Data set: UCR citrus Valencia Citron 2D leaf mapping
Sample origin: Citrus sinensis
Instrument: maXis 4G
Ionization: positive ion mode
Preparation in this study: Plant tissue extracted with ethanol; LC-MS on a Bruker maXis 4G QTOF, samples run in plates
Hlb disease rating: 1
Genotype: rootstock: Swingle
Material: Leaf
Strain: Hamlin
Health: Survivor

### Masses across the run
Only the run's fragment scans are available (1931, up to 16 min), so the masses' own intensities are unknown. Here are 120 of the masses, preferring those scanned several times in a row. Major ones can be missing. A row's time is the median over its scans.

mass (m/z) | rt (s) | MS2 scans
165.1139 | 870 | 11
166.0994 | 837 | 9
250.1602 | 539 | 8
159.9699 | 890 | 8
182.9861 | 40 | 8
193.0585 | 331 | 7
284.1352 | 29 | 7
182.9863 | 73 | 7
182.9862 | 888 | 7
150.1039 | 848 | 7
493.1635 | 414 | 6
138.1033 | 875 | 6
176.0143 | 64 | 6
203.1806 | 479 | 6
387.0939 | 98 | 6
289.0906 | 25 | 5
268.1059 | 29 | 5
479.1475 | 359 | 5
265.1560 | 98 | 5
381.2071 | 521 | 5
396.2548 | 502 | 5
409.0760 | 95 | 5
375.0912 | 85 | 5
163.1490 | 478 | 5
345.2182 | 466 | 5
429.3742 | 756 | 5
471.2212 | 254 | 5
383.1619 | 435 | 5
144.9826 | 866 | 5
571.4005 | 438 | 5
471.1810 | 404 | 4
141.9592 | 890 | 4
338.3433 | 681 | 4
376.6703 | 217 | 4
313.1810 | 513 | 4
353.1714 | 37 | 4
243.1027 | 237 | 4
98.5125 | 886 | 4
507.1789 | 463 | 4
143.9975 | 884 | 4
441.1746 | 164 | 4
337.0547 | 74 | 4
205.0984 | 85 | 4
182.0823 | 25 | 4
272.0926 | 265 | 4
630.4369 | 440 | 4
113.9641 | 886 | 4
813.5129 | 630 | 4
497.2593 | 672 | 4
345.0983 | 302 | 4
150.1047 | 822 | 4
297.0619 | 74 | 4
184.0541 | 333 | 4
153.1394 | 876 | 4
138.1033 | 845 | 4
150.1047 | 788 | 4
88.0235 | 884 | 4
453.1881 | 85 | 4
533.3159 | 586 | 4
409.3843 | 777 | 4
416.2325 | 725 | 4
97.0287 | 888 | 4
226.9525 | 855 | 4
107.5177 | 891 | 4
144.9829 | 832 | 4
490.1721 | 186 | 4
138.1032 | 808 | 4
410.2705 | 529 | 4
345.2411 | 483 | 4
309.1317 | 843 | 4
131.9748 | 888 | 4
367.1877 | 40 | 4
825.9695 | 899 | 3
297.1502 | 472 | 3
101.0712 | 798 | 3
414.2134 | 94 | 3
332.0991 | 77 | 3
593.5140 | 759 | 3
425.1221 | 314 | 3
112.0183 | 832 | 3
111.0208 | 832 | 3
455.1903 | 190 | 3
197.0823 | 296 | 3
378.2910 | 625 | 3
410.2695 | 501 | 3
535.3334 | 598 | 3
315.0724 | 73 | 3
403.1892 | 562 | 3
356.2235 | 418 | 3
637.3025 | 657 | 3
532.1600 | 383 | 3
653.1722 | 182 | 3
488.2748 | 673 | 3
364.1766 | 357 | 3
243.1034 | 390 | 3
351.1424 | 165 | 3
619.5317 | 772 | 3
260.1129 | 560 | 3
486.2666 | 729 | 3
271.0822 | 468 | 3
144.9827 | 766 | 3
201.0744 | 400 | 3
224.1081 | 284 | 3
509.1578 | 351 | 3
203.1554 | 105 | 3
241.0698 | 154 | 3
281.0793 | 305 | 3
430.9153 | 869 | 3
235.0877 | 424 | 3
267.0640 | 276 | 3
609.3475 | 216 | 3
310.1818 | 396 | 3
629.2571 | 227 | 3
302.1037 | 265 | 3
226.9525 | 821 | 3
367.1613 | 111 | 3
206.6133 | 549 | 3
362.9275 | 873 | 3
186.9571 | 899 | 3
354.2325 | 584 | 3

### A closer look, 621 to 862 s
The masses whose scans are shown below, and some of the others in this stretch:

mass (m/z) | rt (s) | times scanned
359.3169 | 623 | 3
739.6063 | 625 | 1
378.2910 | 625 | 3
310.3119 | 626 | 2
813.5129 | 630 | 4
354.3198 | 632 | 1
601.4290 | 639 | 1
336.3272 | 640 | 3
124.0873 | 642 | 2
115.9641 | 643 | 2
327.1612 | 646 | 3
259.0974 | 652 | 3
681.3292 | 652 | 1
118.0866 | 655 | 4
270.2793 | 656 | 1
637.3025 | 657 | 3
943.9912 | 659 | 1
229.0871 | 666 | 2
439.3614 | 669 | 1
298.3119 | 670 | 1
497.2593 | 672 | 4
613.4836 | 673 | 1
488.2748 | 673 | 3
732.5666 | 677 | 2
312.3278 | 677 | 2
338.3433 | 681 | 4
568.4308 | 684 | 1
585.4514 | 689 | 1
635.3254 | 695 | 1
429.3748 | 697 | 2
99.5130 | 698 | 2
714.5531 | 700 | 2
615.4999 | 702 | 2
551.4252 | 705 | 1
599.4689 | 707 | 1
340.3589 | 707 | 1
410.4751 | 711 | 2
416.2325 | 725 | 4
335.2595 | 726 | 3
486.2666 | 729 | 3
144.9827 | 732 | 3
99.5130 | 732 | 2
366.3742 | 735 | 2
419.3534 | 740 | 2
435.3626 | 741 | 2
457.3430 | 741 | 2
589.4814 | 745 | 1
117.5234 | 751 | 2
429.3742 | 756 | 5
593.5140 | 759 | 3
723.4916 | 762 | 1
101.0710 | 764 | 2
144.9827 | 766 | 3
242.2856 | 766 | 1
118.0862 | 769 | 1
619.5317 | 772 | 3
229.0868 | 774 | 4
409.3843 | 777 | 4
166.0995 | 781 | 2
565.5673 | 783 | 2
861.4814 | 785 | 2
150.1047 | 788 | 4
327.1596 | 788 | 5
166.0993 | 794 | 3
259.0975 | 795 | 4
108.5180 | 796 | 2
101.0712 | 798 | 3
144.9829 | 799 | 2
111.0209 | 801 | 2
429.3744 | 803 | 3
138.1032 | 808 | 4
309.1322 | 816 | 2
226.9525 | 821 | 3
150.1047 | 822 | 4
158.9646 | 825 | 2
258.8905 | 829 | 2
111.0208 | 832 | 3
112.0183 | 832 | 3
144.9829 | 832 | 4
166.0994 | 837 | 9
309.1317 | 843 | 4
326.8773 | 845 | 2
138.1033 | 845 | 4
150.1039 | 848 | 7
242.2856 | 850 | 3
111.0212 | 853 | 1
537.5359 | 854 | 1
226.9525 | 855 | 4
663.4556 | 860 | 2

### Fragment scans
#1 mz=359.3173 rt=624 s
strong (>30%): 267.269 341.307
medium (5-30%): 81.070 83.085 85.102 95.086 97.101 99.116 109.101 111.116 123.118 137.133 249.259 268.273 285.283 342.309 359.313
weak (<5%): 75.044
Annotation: [M+H]+ of C21H42O4. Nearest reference: MG 18:0; the fit is partial.
Peak assignments: 75.044 C3H7O2+; 81.070 C6H9+; 83.085 C6H11+; 85.102 C6H13+; 95.086 C7H11+; 97.101 C7H13+; 99.116 C7H15+; 109.101 C8H13+; 111.116 C8H15+; 123.118 C9H15+; 137.133 C10H17+; 249.259 C18H33+; 267.269 C18H35O+ loss of C3H8O3; 341.307 C21H41O3+ loss of H2O; 359.313 C21H43O4+ precursor

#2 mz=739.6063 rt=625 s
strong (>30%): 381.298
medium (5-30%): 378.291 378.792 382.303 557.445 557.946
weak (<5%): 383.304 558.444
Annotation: Comes out with scan 1, and together they fit one molecule, C21H42O4, as [M+H]+ there and [2M+Na]+ here. The ion is then C42H84NaO8+.

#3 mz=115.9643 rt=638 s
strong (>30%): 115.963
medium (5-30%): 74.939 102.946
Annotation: Likely inorganic or metal-containing ion. A better scan would help confirm this. (p = 0.78)

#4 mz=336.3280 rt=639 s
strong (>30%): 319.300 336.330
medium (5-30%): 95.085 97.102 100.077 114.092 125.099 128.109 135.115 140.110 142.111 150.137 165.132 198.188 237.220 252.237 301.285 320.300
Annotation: A weak lead: FA 22:2 amide, C22H41NO, [M+H]+. A better scan would help confirm this. (p = 0.74).
Peak assignments: 95.085 C7H11+; 97.102 C7H13+; 100.077 C5H10NO+; 114.092 C6H12NO+; 128.109 C7H14NO+; 237.220 C16H29O+ loss of C6H13N; 319.300 C22H39O+ loss of NH3; 336.330 C22H42NO+ precursor

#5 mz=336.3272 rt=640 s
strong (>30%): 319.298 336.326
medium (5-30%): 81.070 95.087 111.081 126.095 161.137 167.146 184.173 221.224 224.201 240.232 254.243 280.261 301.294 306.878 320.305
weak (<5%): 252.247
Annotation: A weak lead: FA 22:2 amide, C22H41NO, [M+H]+. A better scan would help confirm this. (p = 0.74).
Peak assignments: 81.070 C6H9+; 95.087 C7H11+; 111.081 C7H11O+; 224.201 C14H26NO+; 240.232 C15H30NO+ loss of C7H12; 319.298 C22H39O+ loss of NH3; 336.326 C22H42NO+ precursor

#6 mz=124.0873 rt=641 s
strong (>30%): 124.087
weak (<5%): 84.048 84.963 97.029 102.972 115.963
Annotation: Best ion formula, uncertain: C6H10N3+. A better scan would help confirm this.

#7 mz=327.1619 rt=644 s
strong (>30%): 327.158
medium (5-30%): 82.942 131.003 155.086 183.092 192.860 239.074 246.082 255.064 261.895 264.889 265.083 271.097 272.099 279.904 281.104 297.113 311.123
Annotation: Best ion formula, uncertain: C20H23O4+. A better scan would help confirm this.

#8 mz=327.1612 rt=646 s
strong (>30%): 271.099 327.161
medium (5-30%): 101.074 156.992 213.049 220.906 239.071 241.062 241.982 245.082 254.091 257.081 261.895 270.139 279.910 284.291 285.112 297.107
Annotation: Best ion formula, uncertain: C20H23O4+. A better scan would help confirm this.

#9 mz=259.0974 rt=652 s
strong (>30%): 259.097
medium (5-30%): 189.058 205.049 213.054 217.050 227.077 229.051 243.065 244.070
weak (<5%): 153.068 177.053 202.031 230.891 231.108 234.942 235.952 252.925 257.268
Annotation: Ion formula C15H15O4+; adduct and structure open.

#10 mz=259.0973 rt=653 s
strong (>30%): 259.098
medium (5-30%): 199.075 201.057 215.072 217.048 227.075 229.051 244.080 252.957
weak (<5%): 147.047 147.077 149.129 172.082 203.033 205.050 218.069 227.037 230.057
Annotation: Likely formula C15H14O4 ([M+H]+, ion C15H15O4+).

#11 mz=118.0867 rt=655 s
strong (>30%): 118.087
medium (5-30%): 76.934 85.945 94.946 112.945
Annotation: Best ion formula, uncertain: C5H12NO2+. A better scan would help confirm this.

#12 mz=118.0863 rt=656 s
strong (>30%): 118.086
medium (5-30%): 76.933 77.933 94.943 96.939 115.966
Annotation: Best ion formula, uncertain: C5H12NO2+.

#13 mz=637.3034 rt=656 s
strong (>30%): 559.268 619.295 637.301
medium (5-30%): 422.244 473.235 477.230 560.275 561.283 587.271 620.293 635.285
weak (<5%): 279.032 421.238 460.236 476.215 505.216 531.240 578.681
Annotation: Best ion formula, uncertain: C37H41N4O6+. (p = 0.59).
Peak assignments: 422.244 C25H32N3O3+; 476.215 C34H26N3+; 505.216 C32H29N2O4+; 531.240 C33H31N4O3+; 560.275 C32H38N3O6+ loss of C5H3N; 587.271 C36H35N4O4+; 619.295 C37H39N4O5+ loss of H2O; 637.301 C37H41N4O6+ precursor

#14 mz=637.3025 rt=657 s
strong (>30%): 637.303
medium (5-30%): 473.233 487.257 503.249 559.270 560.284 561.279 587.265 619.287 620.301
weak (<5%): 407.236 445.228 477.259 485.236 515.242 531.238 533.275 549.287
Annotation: Best ion formula, uncertain: C37H41N4O6+. A better scan would help confirm this. (p = 0.79).
Peak assignments: 477.259 C32H33N2O2+; 549.287 C34H37N4O3+ loss of C3H4O3; 561.279 C36H37N2O4+ loss of CH4N2O2; 587.265 C36H35N4O4+; 637.303 C37H41N4O6+ precursor

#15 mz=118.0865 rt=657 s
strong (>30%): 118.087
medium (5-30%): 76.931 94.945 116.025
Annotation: Best ion formula, uncertain: C5H12NO2+. A better scan would help confirm this.

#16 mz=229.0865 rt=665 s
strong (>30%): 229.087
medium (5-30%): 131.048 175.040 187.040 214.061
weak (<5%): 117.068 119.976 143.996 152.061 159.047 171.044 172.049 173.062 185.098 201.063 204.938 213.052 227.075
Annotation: Ion formula C14H13O3+; adduct and structure open.

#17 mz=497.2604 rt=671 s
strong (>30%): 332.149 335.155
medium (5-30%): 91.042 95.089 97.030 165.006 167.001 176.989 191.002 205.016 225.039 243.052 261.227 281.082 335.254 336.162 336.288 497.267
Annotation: Fragments with one fitting formula: 97.030 C5H5O2+. No formula scored well. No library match.

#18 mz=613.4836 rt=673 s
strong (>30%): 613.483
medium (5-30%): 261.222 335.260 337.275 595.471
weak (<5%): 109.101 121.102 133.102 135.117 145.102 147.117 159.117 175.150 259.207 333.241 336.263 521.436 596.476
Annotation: Likely formula C39H64O5 ([M+H]+, ion C39H65O5+). (p = 0.93). Likely class: Glycerolipids.
Peak assignments: 109.101 C8H13+; 121.102 C9H13+; 133.102 C10H13+; 135.117 C10H15+; 145.102 C11H13+; 147.117 C11H15+; 159.117 C12H15+; 175.150 C13H19+; 259.207 C18H27O+; 261.222 C18H29O+; 333.241 C21H33O3+; 335.260 C21H35O3+; 337.275 C21H37O3+; 521.436 C36H57O2+ loss of C3H8O3; 595.471 C39H63O4+ loss of H2O; 613.483 C39H65O5+ precursor

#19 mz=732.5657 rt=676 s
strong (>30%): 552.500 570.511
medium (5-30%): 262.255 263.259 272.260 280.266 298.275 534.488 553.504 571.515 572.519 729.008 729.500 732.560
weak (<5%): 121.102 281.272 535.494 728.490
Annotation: Likely formula C40H77NO10 ([M+H]+, ion C40H78NO10+). (p = 0.96). Likely class: Sphingolipids.
Peak assignments: 262.255 C18H32N+; 272.260 C16H34NO2+; 280.266 C18H34NO+; 298.275 C18H36NO2+; 534.488 C34H64NO3+; 552.500 C34H66NO4+; 570.511 C34H68NO5+; 732.560 C40H78NO10+ precursor

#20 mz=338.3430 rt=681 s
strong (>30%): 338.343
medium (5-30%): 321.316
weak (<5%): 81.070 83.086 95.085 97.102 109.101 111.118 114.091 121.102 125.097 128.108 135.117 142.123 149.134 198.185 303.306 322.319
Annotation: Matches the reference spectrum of FA 22:1 amide: C22H43NO, ion [M+H]+.
Peak assignments: 81.070 C6H9+; 83.086 C6H11+; 95.085 C7H11+; 97.102 C7H13+; 109.101 C8H13+; 111.118 C8H15+; 114.091 C6H12NO+; 121.102 C9H13+; 125.097 C8H13O+; 128.108 C7H14NO+; 135.117 C10H15+; 142.123 C8H16NO+; 149.134 C11H17+; 198.185 C12H24NO+; 303.306 C22H39+ loss of H2O + NH3; 321.316 C22H41O+ loss of NH3; 338.343 C22H44NO+ precursor

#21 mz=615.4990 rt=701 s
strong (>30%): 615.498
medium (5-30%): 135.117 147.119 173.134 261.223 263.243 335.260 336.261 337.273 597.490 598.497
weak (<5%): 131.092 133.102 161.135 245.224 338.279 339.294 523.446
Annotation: Best ion formula, uncertain: C39H67O5+.
Peak assignments: 133.102 C10H13+; 135.117 C10H15+; 147.119 C11H15+; 173.134 C13H17+; 261.223 C18H29O+; 335.260 C21H35O3+; 337.273 C21H37O3+; 339.294 C21H39O3+; 597.490 C39H65O4+ loss of H2O; 615.498 C39H67O5+ precursor

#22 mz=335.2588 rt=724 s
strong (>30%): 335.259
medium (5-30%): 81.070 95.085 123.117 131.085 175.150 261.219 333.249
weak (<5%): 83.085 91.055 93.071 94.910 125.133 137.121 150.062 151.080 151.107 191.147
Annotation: Ion formula C21H35O3+; adduct and structure open. Possibly formed in the source. (p = 0.97).
Peak assignments: 81.070 C6H9+; 83.085 C6H11+; 91.055 C7H7+; 93.071 C7H9+; 95.085 C7H11+; 123.117 C9H15+; 125.133 C9H17+; 131.085 C10H11+; 175.150 C13H19+; 335.259 C21H35O3+ precursor

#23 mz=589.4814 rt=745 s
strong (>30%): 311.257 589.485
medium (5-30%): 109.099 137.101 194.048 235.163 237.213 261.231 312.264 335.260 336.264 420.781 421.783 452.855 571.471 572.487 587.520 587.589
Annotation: Best ion formula, uncertain: C37H65O5+. Much of the strong signal is not assigned to this ion.

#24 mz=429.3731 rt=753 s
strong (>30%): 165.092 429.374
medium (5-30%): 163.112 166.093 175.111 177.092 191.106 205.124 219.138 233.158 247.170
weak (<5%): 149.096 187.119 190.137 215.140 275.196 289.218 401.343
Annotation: Ion formula C29H49O2+; adduct and structure open. (p = 0.98).
Chance of each structure for C29H48O2 [M+H]+: Cc1c(C)c2c(c(C)c1O)CCC(C)(C=CCC(C)CCCC(C)CCCC(C)C)O2: 26%; something else: 74%
Peak assignments: 149.096 C10H13O+; 163.112 C11H15O+; 165.092 C10H13O2+; 175.111 C12H15O+; 177.092 C11H13O2+; 191.106 C12H15O2+; 205.124 C13H17O2+; 219.138 C14H19O2+; 247.170 C16H23O2+; 289.218 C19H29O2+; 401.343 C27H45O2+ loss of C2H4; 429.374 C29H49O2+ precursor

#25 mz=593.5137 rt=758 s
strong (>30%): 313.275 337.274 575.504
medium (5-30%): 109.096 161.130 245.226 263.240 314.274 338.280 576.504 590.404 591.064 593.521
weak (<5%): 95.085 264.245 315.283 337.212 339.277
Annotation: Likely formula C37H68O5 ([M+H]+, ion C37H69O5+). (p = 0.96). Likely class: Glycerolipids.
Peak assignments: 95.085 C7H11+; 245.226 C18H29+; 263.240 C18H31O+; 313.275 C19H37O3+; 337.274 C21H37O3+; 575.504 C37H67O4+ loss of H2O; 593.521 C37H69O5+ precursor

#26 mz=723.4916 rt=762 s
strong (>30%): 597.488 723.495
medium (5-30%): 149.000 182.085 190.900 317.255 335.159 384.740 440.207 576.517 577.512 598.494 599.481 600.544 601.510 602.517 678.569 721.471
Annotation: [M+Na]+ of C39H73O8P; a weak lead is 1-palmitoyl-2-linoleoyl-glycero-3-phosphoethanol, CCCCCC=CCC=CCCCCCCCC(=O)OC(COC(=O)CCCCCCCCCCCCCCC)COP(=O)(O)OCC or something close to it. A better scan would help confirm this. (p = 0.59).
Chance of each structure for C39H73O8P [M+Na]+: 1-palmitoyl-2-linoleoyl-glycero-3-phosphoethanol, CCCCCC=CCC=CCCCCCCCC(=O)OC(COC(=O)CCCCCCCCCCCCCCC)COP(=O)(O)OCC: 11%; something else: 89%

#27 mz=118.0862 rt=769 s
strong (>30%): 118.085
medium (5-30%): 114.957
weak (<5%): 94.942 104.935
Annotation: Best ion formula, uncertain: C5H12NO2+.

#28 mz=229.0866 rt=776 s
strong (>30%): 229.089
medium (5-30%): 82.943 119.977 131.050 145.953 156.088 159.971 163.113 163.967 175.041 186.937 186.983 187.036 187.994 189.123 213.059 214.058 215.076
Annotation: Best ion formula, uncertain: C14H13O3+.

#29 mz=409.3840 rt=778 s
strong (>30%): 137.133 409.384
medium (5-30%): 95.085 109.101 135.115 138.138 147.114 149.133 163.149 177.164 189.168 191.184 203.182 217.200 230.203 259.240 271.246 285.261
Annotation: Best ion formula, uncertain: C30H49+. (p = 0.86).
Peak assignments: 95.085 C7H11+; 109.101 C8H13+; 137.133 C10H17+; 149.133 C11H17+; 163.149 C12H19+; 177.164 C13H21+; 203.182 C15H23+; 271.246 C20H31+; 285.261 C21H33+; 409.384 C30H49+ precursor

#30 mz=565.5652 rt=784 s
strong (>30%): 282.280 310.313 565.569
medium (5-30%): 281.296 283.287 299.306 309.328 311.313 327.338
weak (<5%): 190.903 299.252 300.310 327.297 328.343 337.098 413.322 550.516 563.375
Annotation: [M+H]+ of C36H72N2O2; probably N-[2-(hexadecanoylamino)ethyl]octadecanamide, CCCCCCCCCCCCCCCCCC(=O)NCCNC(=O)CCCCCCCCCCCCCCC or a near isomer. (p = 0.72).
Peak assignments: 281.296 C18H37N2+; 282.280 C18H36NO+; 299.306 C18H39N2O+; 309.328 C20H41N2+; 310.313 C20H40NO+; 327.338 C20H43N2O+; 565.569 C36H73N2O2+ precursor

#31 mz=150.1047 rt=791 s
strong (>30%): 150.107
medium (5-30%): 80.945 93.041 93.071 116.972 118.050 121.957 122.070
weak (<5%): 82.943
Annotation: Fragments with one fitting formula: 93.071 C7H9+. No formula scored well. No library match.

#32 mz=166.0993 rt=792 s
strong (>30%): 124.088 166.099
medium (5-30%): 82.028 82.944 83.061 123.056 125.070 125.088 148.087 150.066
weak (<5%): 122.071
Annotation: Likely formula C8H11N3O ([M+H]+, ion C8H12N3O+). (p = 0.80).
Peak assignments: 82.028 C4H4NO+ loss of C4H8N2; 83.061 C4H7N2+ loss of C4H5NO; 122.071 C6H8N3+ loss of C2H4O; 123.056 C6H7N2O+ loss of C2H5N; 124.088 C6H10N3+ loss of C2H2O; 148.087 C8H10N3+ loss of H2O; 150.066 C7H8N3O+ loss of CH4; 166.099 C8H12N3O+ precursor

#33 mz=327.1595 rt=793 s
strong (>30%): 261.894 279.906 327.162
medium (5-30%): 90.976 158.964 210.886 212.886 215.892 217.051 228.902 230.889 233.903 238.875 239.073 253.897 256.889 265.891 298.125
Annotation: Best ion formula, uncertain: C20H23O4+. A better scan would help confirm this. Much of the strong signal is not assigned to this ion.

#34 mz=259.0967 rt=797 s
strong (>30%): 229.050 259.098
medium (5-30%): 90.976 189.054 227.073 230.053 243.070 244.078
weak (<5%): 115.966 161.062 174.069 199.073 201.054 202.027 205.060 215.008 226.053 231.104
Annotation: Likely formula C15H14O4 ([M+H]+, ion C15H15O4+).

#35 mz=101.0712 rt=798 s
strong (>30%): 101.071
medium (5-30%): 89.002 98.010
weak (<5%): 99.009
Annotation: Best ion formula, uncertain: C4H9N2O+. A better scan would help confirm this.

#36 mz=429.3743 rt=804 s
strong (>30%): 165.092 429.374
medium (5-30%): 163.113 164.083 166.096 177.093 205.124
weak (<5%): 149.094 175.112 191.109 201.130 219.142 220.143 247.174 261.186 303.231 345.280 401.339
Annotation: Ion formula C29H49O2+; adduct and structure open. (p = 0.98).
Chance of each structure for C29H48O2 [M+H]+: Cc1c(C)c2c(c(C)c1O)CCC(C)(C=CCC(C)CCCC(C)CCCC(C)C)O2: 26%; something else: 74%
Peak assignments: 163.113 C11H15O+; 165.092 C10H13O2+; 175.112 C12H15O+; 177.093 C11H13O2+; 191.109 C12H15O2+; 205.124 C13H17O2+; 261.186 C17H25O2+; 303.231 C20H31O2+; 429.374 C29H49O2+ precursor

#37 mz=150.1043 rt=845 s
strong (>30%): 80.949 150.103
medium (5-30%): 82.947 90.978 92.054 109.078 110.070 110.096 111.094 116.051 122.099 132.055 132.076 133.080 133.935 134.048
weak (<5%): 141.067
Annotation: Fragments with one fitting formula: 109.078 C6H9N2+. No formula scored well. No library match.

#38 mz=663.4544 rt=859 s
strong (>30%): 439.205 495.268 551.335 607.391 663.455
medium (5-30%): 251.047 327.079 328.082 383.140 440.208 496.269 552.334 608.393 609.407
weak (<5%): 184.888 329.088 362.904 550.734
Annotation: C42H63O4P, seen as [M+H]+. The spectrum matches Tris(2,4-di-tert-butylphenyl)phosphate, CC(C)(C)c1ccc(OP(=O)(Oc2ccc(C(C)(C)C)cc2C(C)(C)C)Oc2ccc(C(C)(C)C)cc2C(C)(C)C)c(C(C)(C)C)c1 (MSI level 2).
Peak assignments: 383.140 C22H24O4P+; 439.205 C26H32O4P+; 495.268 C30H40O4P+; 551.335 C34H48O4P+; 607.391 C38H56O4P+ loss of C4H8; 663.455 C42H64O4P+ precursor

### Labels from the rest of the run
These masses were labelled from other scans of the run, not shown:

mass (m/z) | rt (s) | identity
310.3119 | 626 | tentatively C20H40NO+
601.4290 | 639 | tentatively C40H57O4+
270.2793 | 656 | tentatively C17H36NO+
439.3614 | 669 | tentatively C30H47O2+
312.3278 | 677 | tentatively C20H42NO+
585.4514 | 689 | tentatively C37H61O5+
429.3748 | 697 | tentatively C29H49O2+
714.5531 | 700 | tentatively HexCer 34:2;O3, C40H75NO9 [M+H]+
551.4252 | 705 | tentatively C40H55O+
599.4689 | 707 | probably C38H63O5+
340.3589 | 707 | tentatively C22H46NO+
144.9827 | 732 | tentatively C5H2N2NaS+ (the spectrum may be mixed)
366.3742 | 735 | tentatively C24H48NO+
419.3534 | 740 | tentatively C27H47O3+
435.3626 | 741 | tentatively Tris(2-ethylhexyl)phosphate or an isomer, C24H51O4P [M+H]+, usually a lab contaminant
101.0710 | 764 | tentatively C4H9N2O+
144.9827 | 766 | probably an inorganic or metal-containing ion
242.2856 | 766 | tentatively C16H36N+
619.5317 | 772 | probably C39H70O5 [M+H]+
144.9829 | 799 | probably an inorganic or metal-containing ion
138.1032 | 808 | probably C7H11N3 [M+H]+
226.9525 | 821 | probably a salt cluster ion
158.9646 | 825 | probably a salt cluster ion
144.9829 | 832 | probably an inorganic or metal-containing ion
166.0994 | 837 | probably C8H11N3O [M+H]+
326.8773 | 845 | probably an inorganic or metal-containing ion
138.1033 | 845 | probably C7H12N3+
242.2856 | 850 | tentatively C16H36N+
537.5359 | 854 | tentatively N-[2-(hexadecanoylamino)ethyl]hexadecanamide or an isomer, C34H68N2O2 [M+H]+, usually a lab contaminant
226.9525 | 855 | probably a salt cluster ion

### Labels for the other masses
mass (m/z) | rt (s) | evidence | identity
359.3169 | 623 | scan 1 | tentatively MG 18:0 or an isomer, C21H42O4 [M+H]+
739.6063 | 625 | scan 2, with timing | probably [2M+Na]+ of the molecule that gives 359.3169 (tentatively MG 18:0 or an isomer)
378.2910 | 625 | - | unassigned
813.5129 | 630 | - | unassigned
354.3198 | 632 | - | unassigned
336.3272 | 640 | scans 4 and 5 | tentatively FA 22:2 amide, C22H41NO [M+H]+, usually a lab contaminant
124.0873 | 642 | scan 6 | tentatively C6H10N3+
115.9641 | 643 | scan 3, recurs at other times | probably an inorganic or metal-containing ion (perhaps background, or a peak's tail)
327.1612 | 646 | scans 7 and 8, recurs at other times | tentatively C20H23O4+ (perhaps background, or a peak's tail)
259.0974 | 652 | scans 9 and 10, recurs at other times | probably C15H14O4 [M+H]+ (perhaps background, or a peak's tail)
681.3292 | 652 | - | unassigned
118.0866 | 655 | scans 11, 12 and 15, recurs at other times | tentatively C5H12NO2+ (perhaps background, or a peak's tail)
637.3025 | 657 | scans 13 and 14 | tentatively C37H41N4O6+
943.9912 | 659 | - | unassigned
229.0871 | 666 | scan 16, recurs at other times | probably C14H13O3+ (perhaps background, or a peak's tail)
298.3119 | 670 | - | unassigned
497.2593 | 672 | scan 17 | unassigned
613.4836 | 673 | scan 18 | probably C39H64O5 [M+H]+
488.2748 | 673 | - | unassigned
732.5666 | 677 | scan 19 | probably C40H77NO10 [M+H]+
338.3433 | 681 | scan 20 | putatively FA 22:1 amide, C22H43NO [M+H]+, usually a lab contaminant
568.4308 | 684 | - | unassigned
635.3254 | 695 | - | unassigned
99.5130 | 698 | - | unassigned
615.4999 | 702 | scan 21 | tentatively C39H67O5+
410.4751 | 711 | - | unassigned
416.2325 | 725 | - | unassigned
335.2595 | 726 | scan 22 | C21H35O3+
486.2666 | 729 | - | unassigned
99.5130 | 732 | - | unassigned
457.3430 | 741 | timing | probably [M+Na]+ of the molecule that gives 435.3626 (tentatively Tris(2-ethylhexyl)phosphate or an isomer), usually a lab contaminant
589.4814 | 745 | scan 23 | tentatively C37H65O5+ (the spectrum may be mixed)
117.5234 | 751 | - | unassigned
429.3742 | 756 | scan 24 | C29H49O2+
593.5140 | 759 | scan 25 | probably C37H68O5 [M+H]+
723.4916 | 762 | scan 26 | tentatively 1-palmitoyl-2-linoleoyl-glycero-3-phosphoethanol or an isomer, C39H73O8P [M+Na]+
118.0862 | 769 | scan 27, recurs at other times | tentatively C5H12NO2+ (perhaps background, or a peak's tail)
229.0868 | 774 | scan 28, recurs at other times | tentatively C14H13O3+ (perhaps background, or a peak's tail)
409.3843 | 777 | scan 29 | tentatively C30H49+
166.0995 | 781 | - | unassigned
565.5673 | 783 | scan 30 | likely N-[2-(hexadecanoylamino)ethyl]octadecanamide or an isomer, C36H72N2O2 [M+H]+, usually a lab contaminant
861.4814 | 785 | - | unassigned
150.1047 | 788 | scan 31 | unassigned
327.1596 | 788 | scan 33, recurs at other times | tentatively C20H23O4+ (the spectrum may be mixed) (perhaps background, or a peak's tail)
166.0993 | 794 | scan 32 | probably C8H11N3O [M+H]+
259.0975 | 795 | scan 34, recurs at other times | probably C15H14O4 [M+H]+ (perhaps background, or a peak's tail)
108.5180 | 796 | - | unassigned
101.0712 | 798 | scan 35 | tentatively C4H9N2O+
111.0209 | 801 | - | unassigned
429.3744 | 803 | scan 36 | C29H49O2+
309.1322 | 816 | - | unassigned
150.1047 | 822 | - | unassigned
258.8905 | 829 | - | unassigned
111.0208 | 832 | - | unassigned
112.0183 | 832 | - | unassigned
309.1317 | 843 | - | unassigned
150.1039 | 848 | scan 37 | unassigned
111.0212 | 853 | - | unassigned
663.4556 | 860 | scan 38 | putatively Tris(2,4-di-tert-butylphenyl)phosphate, C42H63O4P [M+H]+, usually a lab contaminant

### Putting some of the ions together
- At 623 s, 2 masses probably come from one molecule, tentatively MG 18:0 or an isomer (C21H42O4): 359.3169 [M+H]+ and 739.6063 [2M+Na]+.
- At 741 s, 2 masses probably come from one molecule, tentatively Tris(2-ethylhexyl)phosphate or an isomer (C24H51O4P), usually a lab contaminant: 435.3626 [M+H]+ and 457.3430 [M+Na]+.